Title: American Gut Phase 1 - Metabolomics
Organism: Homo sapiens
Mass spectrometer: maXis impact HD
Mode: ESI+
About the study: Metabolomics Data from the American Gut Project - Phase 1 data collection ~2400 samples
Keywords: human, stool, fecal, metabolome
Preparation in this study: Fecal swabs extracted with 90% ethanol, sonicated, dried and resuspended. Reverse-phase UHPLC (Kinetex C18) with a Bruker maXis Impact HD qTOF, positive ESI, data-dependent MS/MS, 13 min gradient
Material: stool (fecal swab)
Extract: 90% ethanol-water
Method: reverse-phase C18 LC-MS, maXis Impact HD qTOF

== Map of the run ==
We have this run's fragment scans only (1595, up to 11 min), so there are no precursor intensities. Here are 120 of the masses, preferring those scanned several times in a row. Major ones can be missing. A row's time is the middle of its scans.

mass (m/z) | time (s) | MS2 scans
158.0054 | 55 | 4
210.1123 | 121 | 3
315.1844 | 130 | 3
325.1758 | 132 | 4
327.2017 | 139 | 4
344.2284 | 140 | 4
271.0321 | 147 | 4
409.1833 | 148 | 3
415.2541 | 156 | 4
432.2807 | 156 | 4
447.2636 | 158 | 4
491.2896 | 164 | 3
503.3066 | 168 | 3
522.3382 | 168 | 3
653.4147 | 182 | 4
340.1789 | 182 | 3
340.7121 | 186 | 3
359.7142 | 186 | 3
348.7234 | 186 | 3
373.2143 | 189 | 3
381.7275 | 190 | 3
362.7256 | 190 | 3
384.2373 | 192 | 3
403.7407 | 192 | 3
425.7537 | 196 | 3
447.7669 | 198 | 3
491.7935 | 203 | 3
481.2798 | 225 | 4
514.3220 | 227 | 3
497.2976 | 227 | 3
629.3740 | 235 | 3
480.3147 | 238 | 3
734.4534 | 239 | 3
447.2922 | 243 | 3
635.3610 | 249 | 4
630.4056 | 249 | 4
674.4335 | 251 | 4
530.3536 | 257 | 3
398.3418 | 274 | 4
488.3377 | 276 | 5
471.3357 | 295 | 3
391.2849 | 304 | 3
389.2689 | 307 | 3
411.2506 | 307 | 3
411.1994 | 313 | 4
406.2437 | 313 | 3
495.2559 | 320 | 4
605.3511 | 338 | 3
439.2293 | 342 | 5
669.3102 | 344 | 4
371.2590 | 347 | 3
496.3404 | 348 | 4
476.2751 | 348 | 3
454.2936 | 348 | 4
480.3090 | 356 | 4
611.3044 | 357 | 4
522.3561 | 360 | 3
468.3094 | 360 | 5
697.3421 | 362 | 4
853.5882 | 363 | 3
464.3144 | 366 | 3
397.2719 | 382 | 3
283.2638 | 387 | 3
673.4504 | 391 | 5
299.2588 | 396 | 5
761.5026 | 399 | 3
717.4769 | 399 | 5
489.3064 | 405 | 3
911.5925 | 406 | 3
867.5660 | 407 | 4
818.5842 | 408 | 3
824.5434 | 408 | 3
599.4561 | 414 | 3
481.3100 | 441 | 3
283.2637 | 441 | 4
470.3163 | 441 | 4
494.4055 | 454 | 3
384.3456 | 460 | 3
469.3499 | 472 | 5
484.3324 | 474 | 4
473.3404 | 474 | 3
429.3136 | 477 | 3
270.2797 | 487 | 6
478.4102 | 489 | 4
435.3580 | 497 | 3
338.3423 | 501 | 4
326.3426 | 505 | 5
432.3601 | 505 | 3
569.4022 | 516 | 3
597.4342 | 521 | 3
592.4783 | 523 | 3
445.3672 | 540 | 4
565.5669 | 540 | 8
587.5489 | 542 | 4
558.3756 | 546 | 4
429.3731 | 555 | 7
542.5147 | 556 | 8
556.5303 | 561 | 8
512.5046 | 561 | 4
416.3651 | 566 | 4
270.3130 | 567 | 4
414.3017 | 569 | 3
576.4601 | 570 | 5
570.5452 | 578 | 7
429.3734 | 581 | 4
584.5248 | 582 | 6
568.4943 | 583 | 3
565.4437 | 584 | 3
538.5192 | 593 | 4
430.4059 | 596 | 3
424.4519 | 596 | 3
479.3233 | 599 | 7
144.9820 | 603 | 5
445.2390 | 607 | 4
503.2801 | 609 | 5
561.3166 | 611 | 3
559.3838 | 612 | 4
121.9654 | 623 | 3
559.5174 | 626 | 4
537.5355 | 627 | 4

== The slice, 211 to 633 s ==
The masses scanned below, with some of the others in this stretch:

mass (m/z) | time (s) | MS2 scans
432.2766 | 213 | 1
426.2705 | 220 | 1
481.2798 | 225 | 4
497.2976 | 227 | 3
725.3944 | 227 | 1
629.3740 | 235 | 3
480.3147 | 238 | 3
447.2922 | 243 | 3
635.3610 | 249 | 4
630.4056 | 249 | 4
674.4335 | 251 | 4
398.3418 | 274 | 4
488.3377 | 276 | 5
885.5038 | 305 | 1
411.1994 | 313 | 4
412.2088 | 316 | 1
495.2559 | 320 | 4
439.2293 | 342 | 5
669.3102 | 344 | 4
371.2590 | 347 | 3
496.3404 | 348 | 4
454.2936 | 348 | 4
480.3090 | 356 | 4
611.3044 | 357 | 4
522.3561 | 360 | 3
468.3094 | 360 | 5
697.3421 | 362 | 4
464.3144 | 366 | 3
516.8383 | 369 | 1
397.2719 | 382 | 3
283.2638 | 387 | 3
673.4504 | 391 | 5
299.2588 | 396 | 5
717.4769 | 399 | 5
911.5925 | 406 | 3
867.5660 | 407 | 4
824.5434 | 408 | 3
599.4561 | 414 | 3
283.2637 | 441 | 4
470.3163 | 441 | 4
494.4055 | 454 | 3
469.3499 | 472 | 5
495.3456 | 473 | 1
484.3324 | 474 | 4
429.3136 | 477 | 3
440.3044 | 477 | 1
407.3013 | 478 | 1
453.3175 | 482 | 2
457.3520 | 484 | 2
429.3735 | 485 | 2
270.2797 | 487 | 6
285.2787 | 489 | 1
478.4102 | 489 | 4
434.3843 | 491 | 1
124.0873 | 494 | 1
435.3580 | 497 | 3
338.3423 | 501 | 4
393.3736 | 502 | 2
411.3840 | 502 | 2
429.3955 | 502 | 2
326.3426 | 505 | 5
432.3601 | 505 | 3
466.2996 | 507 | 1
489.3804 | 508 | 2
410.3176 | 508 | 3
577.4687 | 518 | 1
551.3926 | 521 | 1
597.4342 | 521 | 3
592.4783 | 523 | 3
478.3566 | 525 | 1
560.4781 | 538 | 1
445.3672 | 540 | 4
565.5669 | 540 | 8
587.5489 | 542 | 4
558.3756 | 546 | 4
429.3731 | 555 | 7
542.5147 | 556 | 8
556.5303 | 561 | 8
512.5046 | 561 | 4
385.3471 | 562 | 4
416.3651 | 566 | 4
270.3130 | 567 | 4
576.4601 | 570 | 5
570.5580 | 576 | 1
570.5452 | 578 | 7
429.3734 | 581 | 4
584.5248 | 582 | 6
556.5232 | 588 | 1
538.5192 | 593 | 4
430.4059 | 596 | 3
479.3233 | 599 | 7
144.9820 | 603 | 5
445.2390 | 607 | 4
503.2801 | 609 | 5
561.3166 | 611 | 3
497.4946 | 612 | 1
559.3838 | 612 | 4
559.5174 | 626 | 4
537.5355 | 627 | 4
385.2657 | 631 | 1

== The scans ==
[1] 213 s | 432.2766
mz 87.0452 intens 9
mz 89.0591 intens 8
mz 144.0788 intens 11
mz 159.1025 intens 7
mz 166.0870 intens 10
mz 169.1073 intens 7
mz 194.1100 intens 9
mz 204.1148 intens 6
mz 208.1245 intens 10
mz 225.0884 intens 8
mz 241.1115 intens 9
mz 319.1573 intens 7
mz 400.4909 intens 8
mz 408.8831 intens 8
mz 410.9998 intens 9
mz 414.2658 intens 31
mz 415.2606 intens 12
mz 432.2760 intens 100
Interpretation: Best ion formula, uncertain: C25H38NO5+. A better scan would help confirm this.

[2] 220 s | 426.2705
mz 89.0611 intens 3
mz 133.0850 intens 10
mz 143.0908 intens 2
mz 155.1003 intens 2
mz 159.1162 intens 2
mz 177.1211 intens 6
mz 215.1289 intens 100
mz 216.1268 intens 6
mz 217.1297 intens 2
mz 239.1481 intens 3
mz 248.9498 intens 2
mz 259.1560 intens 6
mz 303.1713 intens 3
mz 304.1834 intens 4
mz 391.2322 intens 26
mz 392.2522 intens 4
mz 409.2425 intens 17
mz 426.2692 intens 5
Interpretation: C19H40NO9+; most likely C19H36O9 as [M+NH4]+. No structure assigned.
Peak assignments: 133.0850 C6H13O3+; 215.1289 C11H19O4+; 391.2322 C19H35O8+ loss of H2O + NH3; 409.2425 C19H37O9+ loss of NH3; 426.2692 precursor
Candidates for C19H36O9 [M+NH4]+, with the chance of each: 0.19 O=C(O)CCCCCCCC(=O)OCCOCCOCCOCCOCCO (in silico); 0.81 other

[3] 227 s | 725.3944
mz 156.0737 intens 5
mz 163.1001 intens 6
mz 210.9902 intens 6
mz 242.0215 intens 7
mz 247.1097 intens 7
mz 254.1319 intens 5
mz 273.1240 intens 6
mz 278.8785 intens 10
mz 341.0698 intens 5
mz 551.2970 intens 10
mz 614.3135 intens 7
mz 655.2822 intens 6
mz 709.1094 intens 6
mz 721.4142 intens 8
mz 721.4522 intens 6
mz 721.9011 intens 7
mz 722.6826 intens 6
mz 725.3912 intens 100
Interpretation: Best ion formula, uncertain: C32H62NaO16+. Another ion of the same compound would help confirm this.

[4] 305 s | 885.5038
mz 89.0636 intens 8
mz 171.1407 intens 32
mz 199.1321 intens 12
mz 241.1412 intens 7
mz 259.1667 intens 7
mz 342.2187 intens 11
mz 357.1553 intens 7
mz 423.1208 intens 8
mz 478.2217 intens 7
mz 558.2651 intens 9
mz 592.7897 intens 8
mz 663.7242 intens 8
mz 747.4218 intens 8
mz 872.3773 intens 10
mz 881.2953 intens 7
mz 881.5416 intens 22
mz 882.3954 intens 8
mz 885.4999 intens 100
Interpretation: No confident match or formula.

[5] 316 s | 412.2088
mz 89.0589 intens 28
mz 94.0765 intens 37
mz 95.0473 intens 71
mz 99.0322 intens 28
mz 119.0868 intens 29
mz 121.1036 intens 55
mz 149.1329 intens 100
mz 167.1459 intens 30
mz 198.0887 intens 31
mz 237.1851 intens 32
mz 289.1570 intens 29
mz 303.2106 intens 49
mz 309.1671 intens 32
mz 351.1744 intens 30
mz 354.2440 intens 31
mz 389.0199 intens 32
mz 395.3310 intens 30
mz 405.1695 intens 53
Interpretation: Small ions: 149.1329 C11H17+, 89.0589 C4H9O2+.

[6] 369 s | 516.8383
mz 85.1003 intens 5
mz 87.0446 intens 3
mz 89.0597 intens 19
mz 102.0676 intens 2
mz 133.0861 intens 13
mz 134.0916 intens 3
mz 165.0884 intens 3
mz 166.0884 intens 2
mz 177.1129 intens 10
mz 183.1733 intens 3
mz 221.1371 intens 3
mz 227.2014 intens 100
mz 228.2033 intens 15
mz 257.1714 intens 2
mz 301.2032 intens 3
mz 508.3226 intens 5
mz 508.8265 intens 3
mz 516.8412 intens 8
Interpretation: Small ions: 133.0861 C6H13O3+, 89.0597 C4H9O2+, 85.1003 C6H13+.

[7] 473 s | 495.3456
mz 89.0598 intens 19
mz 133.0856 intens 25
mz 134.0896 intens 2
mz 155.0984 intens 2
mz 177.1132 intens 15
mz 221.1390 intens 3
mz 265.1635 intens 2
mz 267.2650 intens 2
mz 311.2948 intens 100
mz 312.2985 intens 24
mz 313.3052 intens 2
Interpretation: Ion formula C30H48NaO4+; adduct and structure open. Another ion of the same compound would help confirm this.
Peak assignments: 311.2948 C20H39O2+

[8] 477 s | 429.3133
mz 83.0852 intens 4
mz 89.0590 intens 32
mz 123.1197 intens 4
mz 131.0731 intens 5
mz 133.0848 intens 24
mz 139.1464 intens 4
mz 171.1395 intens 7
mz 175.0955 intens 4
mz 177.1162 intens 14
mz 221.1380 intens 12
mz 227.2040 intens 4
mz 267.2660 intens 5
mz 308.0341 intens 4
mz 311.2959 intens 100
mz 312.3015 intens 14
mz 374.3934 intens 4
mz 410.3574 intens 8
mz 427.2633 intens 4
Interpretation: Best ion formula, uncertain: C26H41N2O3+. A better scan would help confirm this.

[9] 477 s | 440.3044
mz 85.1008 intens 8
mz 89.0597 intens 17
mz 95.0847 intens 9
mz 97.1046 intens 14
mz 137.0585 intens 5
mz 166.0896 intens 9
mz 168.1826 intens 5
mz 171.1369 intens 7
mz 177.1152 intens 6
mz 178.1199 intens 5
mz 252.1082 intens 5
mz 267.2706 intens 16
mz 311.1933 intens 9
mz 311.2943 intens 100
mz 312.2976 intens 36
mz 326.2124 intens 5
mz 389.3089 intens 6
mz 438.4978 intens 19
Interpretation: Small ions: 95.0847 C7H11+, 89.0597 C4H9O2+, 85.1008 C6H13+.

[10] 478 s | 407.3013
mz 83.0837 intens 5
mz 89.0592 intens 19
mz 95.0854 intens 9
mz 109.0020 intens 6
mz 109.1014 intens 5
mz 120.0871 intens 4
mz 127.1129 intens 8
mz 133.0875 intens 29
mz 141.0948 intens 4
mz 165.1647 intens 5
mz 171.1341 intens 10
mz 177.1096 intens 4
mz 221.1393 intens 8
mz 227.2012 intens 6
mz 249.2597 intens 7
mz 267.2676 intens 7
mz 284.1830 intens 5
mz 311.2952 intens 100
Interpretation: Best ion formula, uncertain: C21H43O7+. A better scan would help confirm this.
Peak assignments: 89.0592 C4H9O2+; 95.0854 C7H11+; 109.1014 C8H13+; 165.1647 C12H21+; 221.1393 C10H21O5+; 227.2012 C14H27O2+; 267.2676 C18H35O+; 311.2952 C20H39O2+ loss of CH4O5
Candidates for C21H42O7 [M+H]+, with the chance of each: 0.13 9-(1,4,7,10,13,16-hexaoxacyclooctadec-2-yl)nonan-1-ol, OCCCCCCCCCC1COCCOCCOCCOCCOCCO1; 0.04 2-(octoxymethyl)-1,4,7,10,13,16-hexaoxacyclooctadecane, CCCCCCCCOCC1COCCOCCOCCOCCOCCO1; 0.83 other

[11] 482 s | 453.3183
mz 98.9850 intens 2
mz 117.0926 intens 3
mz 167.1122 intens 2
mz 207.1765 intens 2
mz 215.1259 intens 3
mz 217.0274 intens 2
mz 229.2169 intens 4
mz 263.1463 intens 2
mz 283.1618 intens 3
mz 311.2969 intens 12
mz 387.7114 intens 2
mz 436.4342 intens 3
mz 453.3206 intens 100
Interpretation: Best ion formula, uncertain: C24H46NaO6+. A better scan would help confirm this.

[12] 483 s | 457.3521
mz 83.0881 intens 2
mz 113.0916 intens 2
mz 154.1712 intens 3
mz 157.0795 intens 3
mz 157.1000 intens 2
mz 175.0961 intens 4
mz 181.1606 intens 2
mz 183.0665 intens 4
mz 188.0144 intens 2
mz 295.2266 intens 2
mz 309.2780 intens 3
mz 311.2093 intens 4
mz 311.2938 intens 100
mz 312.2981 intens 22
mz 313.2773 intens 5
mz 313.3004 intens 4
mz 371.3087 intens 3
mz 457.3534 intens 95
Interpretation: Best ion formula, uncertain: C26H49O6+.
Peak assignments: 311.2938 C20H39O2+; 457.3534 precursor
Candidates for C26H48O6 [M+H]+, with the chance of each: 0.45 6-(2-octadecanoyloxyethoxy)-6-oxohexanoic acid, CCCCCCCCCCCCCCCCCC(=O)OCCOC(=O)CCCCC(=O)O; 0.55 other

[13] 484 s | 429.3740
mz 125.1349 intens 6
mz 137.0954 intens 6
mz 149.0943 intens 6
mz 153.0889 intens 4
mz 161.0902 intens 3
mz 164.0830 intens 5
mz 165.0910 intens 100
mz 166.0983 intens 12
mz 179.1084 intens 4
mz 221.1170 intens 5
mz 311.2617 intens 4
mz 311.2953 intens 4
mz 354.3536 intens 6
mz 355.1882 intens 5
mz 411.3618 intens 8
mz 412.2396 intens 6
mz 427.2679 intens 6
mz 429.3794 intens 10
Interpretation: Ion formula C29H49O2+; adduct and structure open. A better scan would help confirm this.
Peak assignments: 137.0954 C9H13O+; 165.0910 C10H13O2+; 166.0983 C10H14O2+•; 311.2953 C20H39O2+; 411.3618 C29H47O+ loss of H2O

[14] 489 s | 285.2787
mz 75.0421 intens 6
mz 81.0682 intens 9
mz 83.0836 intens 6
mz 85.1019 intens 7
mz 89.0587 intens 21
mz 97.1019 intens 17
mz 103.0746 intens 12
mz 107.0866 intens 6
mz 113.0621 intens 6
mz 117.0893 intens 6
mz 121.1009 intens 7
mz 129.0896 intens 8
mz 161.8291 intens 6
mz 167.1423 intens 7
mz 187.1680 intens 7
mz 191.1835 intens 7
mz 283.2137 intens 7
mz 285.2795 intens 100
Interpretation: Tentatively the lipid FA 18:0 (C18H36O2, [M+H]+).

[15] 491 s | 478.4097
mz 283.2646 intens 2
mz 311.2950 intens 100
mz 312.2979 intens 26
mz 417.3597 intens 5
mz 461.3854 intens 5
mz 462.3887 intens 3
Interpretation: Ion formula C26H56NO6+; adduct and structure open. Some main peaks are unassigned, so the spectrum may be mixed.

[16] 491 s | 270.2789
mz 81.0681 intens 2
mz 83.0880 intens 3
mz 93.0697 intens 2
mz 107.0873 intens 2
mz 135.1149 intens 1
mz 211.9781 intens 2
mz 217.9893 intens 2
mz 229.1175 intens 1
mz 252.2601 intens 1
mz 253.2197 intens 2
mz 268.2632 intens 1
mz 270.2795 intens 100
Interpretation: Best ion formula, uncertain: C17H36NO+.

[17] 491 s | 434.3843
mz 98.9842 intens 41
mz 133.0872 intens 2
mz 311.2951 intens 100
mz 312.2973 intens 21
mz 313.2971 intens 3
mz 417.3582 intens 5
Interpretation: Ion formula C24H52NO5+; adduct and structure open. Some main peaks are unassigned, so the spectrum may be mixed.

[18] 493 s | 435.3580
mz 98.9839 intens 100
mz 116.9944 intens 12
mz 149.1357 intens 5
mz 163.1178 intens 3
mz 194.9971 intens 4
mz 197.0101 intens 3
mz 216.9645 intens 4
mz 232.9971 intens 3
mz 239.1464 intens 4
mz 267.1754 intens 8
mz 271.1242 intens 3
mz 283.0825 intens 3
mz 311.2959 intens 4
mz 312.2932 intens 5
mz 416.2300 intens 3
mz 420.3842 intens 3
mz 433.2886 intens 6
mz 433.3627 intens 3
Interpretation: [M+H]+ of C24H51O4P; a weak lead is Tris(2-ethylhexyl)phosphate, CCCCC(CC)COP(=O)(OCC(CC)CCCC)OCC(CC)CCCC or something close to it. Class: Organic phosphoric acids and derivatives. A better scan would help confirm this.
Peak assignments: 98.9839 H4O4P+
Candidates for C24H51O4P [M+H]+, with the chance of each: 0.35 Tris(2-ethylhexyl)phosphate, CCCCC(CC)COP(=O)(OCC(CC)CCCC)OCC(CC)CCCC; 0.04 didodecyl hydrogen phosphate, CCCCCCCCCCCCOP(=O)(O)OCCCCCCCCCCCC; 0.04 trioctyl phosphate, CCCCCCCCOP(=O)(OCCCCCCCC)OCCCCCCCC; 0.57 other

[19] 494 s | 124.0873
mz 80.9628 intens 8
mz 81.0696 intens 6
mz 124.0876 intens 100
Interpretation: Ion formula C6H10N3+; adduct and structure open. A better scan would help confirm this.

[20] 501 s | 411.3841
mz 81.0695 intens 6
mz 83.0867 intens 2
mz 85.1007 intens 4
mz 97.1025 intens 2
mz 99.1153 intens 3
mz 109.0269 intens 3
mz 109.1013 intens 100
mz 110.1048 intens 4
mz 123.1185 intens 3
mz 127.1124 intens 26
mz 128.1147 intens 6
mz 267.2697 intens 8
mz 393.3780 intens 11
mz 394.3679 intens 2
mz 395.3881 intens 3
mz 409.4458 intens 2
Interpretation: C26H51O3+; most likely C26H50O3 as [M+H]+. No structure assigned. A better scan would help confirm this.
Peak assignments: 81.0695 C6H9+; 85.1007 C6H13+; 109.1013 C8H13+; 127.1124 C8H15O+; 267.2697 C18H35O+
Candidates for C26H50O3 [M+H]+, with the chance of each: 0.13 4-(oxolan-2-yl)butan-2-yl octadecanoate, CCCCCCCCCCCCCCCCCC(=O)OC(C)CCC1CCCO1; 0.03 octyl (Z,12R)-12-hydroxyoctadec-9-enoate, CCCCCCCCOC(=O)CCCCCCCC=CCC(O)CCCCCC; 0.84 other

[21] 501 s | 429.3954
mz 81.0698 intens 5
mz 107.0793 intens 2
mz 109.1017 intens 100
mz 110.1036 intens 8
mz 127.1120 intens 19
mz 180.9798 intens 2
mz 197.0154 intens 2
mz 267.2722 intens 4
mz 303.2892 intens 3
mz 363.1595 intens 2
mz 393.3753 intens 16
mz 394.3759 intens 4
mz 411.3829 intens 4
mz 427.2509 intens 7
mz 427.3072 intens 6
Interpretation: Ion formula C26H53O4+; adduct and structure open. A better scan would help confirm this.
Peak assignments: 81.0698 C6H9+; 109.1017 C8H13+; 127.1120 C8H15O+; 411.3829 C26H51O3+ loss of H2O

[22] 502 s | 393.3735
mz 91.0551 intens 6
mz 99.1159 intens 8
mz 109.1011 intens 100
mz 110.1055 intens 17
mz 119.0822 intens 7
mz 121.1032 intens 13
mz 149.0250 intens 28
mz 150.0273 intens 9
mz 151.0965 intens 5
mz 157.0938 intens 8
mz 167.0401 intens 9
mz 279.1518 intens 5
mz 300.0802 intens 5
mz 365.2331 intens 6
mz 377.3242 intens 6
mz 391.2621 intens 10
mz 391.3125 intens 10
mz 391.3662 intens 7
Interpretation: Comes out with scan 20, and together they fit one molecule, C26H50O3, as [M+H]+ there and [M+H-H2O]+ here. So this ion is probably C26H49O2+.
Peak assignments: 91.0551 C7H7+; 99.1159 C7H15+; 109.1011 C8H13+

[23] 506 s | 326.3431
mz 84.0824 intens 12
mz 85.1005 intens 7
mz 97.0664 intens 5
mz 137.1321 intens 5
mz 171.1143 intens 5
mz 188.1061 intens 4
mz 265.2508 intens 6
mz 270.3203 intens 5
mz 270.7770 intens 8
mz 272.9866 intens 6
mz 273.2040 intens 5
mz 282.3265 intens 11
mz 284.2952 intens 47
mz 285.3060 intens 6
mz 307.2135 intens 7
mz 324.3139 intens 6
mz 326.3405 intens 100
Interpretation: Ion formula C21H44NO+; adduct and structure open. A better scan would help confirm this.

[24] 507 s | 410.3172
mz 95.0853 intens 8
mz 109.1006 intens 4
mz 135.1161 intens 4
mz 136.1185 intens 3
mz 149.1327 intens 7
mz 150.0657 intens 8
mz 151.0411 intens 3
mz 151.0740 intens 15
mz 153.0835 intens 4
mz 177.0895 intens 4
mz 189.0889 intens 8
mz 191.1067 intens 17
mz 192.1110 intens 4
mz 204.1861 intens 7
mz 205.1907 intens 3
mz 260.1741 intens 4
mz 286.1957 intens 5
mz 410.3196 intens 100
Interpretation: Small ions: 149.1327 C11H17+, 135.1161 C10H15+, 109.1006 C8H13+, 95.0853 C7H11+.

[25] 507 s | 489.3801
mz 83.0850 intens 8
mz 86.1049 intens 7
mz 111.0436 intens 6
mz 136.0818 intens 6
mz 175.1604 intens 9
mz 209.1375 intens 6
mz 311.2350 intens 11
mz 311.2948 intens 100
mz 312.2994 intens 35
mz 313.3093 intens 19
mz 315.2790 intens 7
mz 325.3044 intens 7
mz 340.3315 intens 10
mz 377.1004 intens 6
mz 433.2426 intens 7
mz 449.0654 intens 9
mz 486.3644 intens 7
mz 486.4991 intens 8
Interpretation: Best ion formula, uncertain: C27H53O7+. A better scan would help confirm this.
Peak assignments: 83.0850 C6H11+; 111.0436 C6H7O2+; 209.1375 C9H21O5+; 311.2948 C20H39O2+; 313.3093 C20H41O2+

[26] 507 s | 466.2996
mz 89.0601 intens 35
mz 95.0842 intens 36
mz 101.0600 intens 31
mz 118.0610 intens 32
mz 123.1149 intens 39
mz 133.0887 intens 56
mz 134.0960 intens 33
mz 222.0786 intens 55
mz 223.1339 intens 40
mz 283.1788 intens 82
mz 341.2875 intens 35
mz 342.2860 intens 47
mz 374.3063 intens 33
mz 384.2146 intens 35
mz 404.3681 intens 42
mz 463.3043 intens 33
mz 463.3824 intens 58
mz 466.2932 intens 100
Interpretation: Best ion formula, uncertain: C26H44NO4S+. A better scan would help confirm this.

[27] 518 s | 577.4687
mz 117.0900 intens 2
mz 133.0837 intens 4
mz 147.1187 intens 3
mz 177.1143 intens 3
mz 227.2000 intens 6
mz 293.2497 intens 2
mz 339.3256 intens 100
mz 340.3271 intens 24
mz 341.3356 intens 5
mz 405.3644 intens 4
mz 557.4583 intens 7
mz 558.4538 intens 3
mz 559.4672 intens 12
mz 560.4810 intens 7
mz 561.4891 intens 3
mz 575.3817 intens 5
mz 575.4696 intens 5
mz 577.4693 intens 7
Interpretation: C32H65O8+; most likely C32H64O8 as [M+H]+. No structure assigned.
Peak assignments: 227.2000 C14H27O2+; 339.3256 C22H43O2+; 577.4693 precursor
Candidates for C32H64O8 [M+H]+, with the chance of each: 0.19 CCCCCCCCCCCCCCCCCC(=O)OCCCCOCCOCCOCCOCCOCCO; 0.13 CCCCCCCCCCCCCCCCCCCC(=O)OCCOCCOCCOCCOCCOCCO (in silico); 0.03 CCCCCCCCC=CCCCCCCCCOCCOCCOCCOCCOCCOCCOCCO; 0.65 other

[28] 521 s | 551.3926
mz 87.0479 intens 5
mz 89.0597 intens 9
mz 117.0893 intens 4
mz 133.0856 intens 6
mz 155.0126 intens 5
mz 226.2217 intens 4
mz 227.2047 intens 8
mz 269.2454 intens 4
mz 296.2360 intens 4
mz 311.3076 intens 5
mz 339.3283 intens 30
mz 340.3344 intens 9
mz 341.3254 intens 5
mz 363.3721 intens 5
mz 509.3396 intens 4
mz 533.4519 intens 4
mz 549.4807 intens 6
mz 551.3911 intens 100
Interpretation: Small ions: 89.0597 C4H9O2+.

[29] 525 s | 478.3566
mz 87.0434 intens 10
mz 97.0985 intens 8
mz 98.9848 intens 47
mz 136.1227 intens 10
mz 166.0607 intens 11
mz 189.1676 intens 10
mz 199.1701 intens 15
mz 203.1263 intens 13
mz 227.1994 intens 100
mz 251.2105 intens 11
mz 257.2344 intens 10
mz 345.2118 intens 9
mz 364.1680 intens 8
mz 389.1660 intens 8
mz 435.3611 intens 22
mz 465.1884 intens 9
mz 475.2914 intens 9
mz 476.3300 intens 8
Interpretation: Small ions: 87.0434 C4H7O2+.

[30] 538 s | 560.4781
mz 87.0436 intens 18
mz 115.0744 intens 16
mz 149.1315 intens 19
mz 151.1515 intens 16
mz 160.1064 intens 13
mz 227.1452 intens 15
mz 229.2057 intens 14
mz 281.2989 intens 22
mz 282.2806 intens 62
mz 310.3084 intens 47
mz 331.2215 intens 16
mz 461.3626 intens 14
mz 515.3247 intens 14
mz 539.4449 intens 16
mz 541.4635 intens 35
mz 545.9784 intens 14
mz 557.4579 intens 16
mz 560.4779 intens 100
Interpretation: Small ions: 87.0436 C4H7O2+.

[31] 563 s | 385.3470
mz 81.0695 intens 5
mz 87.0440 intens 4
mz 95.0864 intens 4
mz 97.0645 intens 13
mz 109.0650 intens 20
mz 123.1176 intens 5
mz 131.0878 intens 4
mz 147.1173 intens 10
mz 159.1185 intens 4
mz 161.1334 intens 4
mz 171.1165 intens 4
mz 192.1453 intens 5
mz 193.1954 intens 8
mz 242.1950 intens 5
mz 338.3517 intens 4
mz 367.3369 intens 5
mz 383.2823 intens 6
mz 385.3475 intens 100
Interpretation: Ion formula C27H45O+; adduct and structure open. Class: Steroids and steroid derivatives.
Peak assignments: 81.0695 C6H9+; 95.0864 C7H11+; 97.0645 C6H9O+; 109.0650 C7H9O+; 123.1176 C9H15+; 147.1173 C11H15+; 171.1165 C13H15+; 193.1954 C14H25+; 367.3369 C27H43+ loss of H2O; 385.3475 precursor

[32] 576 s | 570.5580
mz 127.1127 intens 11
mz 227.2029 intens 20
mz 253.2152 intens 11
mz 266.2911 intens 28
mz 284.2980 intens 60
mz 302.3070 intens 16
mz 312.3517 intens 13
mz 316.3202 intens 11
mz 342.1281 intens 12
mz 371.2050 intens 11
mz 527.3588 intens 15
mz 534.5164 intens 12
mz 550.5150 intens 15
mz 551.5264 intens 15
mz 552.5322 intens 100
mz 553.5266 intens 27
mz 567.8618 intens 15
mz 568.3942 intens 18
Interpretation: Small ions: 127.1127 C8H15O+.

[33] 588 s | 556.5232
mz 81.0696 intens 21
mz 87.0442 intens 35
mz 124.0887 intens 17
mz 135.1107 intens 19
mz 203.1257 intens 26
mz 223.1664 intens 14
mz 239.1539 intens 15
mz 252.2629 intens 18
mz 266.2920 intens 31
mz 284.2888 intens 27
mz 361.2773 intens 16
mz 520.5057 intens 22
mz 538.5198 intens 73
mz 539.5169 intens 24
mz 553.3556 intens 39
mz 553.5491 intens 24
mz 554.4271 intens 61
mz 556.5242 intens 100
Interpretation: Small ions: 87.0442 C4H7O2+, 81.0696 C6H9+.

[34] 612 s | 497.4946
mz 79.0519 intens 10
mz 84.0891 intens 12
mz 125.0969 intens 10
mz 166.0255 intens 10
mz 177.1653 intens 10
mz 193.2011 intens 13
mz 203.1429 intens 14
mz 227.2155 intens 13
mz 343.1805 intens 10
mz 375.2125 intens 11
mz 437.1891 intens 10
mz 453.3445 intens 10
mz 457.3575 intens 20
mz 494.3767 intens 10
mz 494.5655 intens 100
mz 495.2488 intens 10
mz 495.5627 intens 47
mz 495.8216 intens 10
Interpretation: Small ions: 125.0969 C8H13O+.

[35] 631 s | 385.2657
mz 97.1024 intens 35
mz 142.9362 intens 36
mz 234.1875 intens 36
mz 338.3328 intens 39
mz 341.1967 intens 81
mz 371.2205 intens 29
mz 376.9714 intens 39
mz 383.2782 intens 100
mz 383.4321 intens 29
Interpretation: Best ion formula, uncertain: C27H33N2+. A better scan would help confirm this.

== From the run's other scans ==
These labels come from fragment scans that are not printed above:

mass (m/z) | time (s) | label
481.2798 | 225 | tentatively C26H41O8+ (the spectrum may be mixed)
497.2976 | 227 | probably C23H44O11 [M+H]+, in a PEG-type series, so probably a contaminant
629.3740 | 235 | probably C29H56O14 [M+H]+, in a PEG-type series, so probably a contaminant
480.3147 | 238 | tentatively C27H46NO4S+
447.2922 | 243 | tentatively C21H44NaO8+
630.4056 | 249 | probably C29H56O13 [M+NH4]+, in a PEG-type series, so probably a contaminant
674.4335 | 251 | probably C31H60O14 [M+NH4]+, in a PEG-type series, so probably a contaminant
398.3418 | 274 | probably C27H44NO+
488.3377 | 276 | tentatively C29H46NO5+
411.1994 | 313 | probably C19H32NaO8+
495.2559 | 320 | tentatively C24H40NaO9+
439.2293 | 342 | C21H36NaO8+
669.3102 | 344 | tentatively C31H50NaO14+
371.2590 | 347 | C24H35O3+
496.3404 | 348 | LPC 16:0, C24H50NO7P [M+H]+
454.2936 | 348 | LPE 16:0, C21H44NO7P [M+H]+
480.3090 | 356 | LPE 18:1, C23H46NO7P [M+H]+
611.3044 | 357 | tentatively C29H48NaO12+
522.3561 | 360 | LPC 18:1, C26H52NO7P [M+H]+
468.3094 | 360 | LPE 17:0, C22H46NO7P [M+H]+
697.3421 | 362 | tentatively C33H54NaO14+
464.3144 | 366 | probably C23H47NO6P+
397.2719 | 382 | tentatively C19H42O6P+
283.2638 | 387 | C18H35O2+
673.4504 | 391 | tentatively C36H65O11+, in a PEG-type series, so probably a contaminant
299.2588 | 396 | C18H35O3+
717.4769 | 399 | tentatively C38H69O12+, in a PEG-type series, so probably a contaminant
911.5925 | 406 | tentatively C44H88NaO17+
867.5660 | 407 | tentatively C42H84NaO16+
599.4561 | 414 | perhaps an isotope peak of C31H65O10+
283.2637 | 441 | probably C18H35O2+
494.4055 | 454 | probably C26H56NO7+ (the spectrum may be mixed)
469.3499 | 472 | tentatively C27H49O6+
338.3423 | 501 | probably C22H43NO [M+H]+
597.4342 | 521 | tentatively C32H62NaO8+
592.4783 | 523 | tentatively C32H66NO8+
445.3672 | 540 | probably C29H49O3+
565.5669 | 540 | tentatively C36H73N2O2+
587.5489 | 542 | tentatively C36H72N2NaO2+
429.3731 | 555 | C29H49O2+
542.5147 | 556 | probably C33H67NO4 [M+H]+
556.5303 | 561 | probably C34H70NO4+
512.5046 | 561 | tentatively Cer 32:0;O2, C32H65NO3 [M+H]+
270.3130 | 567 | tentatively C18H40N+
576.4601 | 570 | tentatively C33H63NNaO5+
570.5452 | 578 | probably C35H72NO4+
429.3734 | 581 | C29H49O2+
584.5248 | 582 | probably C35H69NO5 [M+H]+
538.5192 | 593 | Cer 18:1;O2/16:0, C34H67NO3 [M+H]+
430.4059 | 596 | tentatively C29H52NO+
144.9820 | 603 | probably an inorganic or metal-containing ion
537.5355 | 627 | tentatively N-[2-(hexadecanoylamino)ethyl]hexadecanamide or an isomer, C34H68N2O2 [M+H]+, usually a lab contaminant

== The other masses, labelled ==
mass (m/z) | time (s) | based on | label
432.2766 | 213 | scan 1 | tentatively C25H38NO5+
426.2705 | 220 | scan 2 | probably C19H36O9 [M+NH4]+
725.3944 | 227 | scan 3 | tentatively C32H62NaO16+
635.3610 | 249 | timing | probably [M+Na]+ of the molecule that gives 630.4056 (C29H56O13), in a PEG-type series, so probably a contaminant
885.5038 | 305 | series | probably an ethoxylated polymer, in a series 44.026 Da apart in neutral mass
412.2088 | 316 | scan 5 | not assigned
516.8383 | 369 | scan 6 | not assigned
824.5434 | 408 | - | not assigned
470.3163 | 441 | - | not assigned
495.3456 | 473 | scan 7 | probably C30H48NaO4+
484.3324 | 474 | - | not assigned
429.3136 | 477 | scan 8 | tentatively C26H41N2O3+
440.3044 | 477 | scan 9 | not assigned
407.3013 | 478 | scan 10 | tentatively C21H43O7+, in a PEG-type series, so probably a contaminant
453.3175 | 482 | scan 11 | tentatively C24H46NaO6+
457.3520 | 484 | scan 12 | tentatively C26H49O6+
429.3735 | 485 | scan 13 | probably C29H49O2+
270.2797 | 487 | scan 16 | tentatively C17H36NO+
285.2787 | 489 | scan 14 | tentatively FA 18:0, C18H36O2 [M+H]+
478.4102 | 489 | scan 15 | probably C26H56NO6+ (the spectrum may be mixed)
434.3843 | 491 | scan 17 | probably C24H52NO5+ (the spectrum may be mixed)
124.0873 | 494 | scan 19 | probably C6H10N3+
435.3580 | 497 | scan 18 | tentatively Tris(2-ethylhexyl)phosphate or an isomer, C24H51O4P [M+H]+, usually a lab contaminant
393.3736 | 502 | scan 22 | tentatively C26H49O2+
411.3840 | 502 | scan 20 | probably C26H50O3 [M+H]+
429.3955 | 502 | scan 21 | probably C26H53O4+
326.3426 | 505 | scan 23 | probably C21H44NO+
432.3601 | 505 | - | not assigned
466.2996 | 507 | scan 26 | tentatively C26H44NO4S+
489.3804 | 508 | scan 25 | tentatively C27H53O7+
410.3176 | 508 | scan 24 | not assigned
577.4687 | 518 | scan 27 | probably C32H64O8 [M+H]+
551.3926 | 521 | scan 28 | not assigned
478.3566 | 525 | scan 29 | not assigned
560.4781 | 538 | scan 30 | not assigned
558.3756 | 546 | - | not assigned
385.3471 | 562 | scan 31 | C27H45O+
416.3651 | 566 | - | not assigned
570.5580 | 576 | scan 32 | not assigned
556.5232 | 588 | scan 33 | not assigned
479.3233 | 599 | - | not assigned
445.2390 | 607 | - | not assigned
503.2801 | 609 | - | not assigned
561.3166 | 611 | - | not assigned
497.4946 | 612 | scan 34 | not assigned
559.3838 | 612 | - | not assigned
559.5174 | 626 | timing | probably [M+Na]+ of the molecule that gives 537.5355 (tentatively N-[2-(hexadecanoylamino)ethyl]hexadecanamide or an isomer), usually a lab contaminant
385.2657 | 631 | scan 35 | tentatively C27H33N2+

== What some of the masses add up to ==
- At 249 s, 2 masses probably come from one molecule, C29H56O13, in a PEG-type series, so probably a contaminant: 630.4056 [M+NH4]+ and 635.3610 [M+Na]+.
- At 627 s, 2 masses probably come from one molecule, tentatively N-[2-(hexadecanoylamino)ethyl]hexadecanamide or an isomer (C34H68N2O2), usually a lab contaminant: 537.5355 [M+H]+ and 559.5174 [M+Na]+.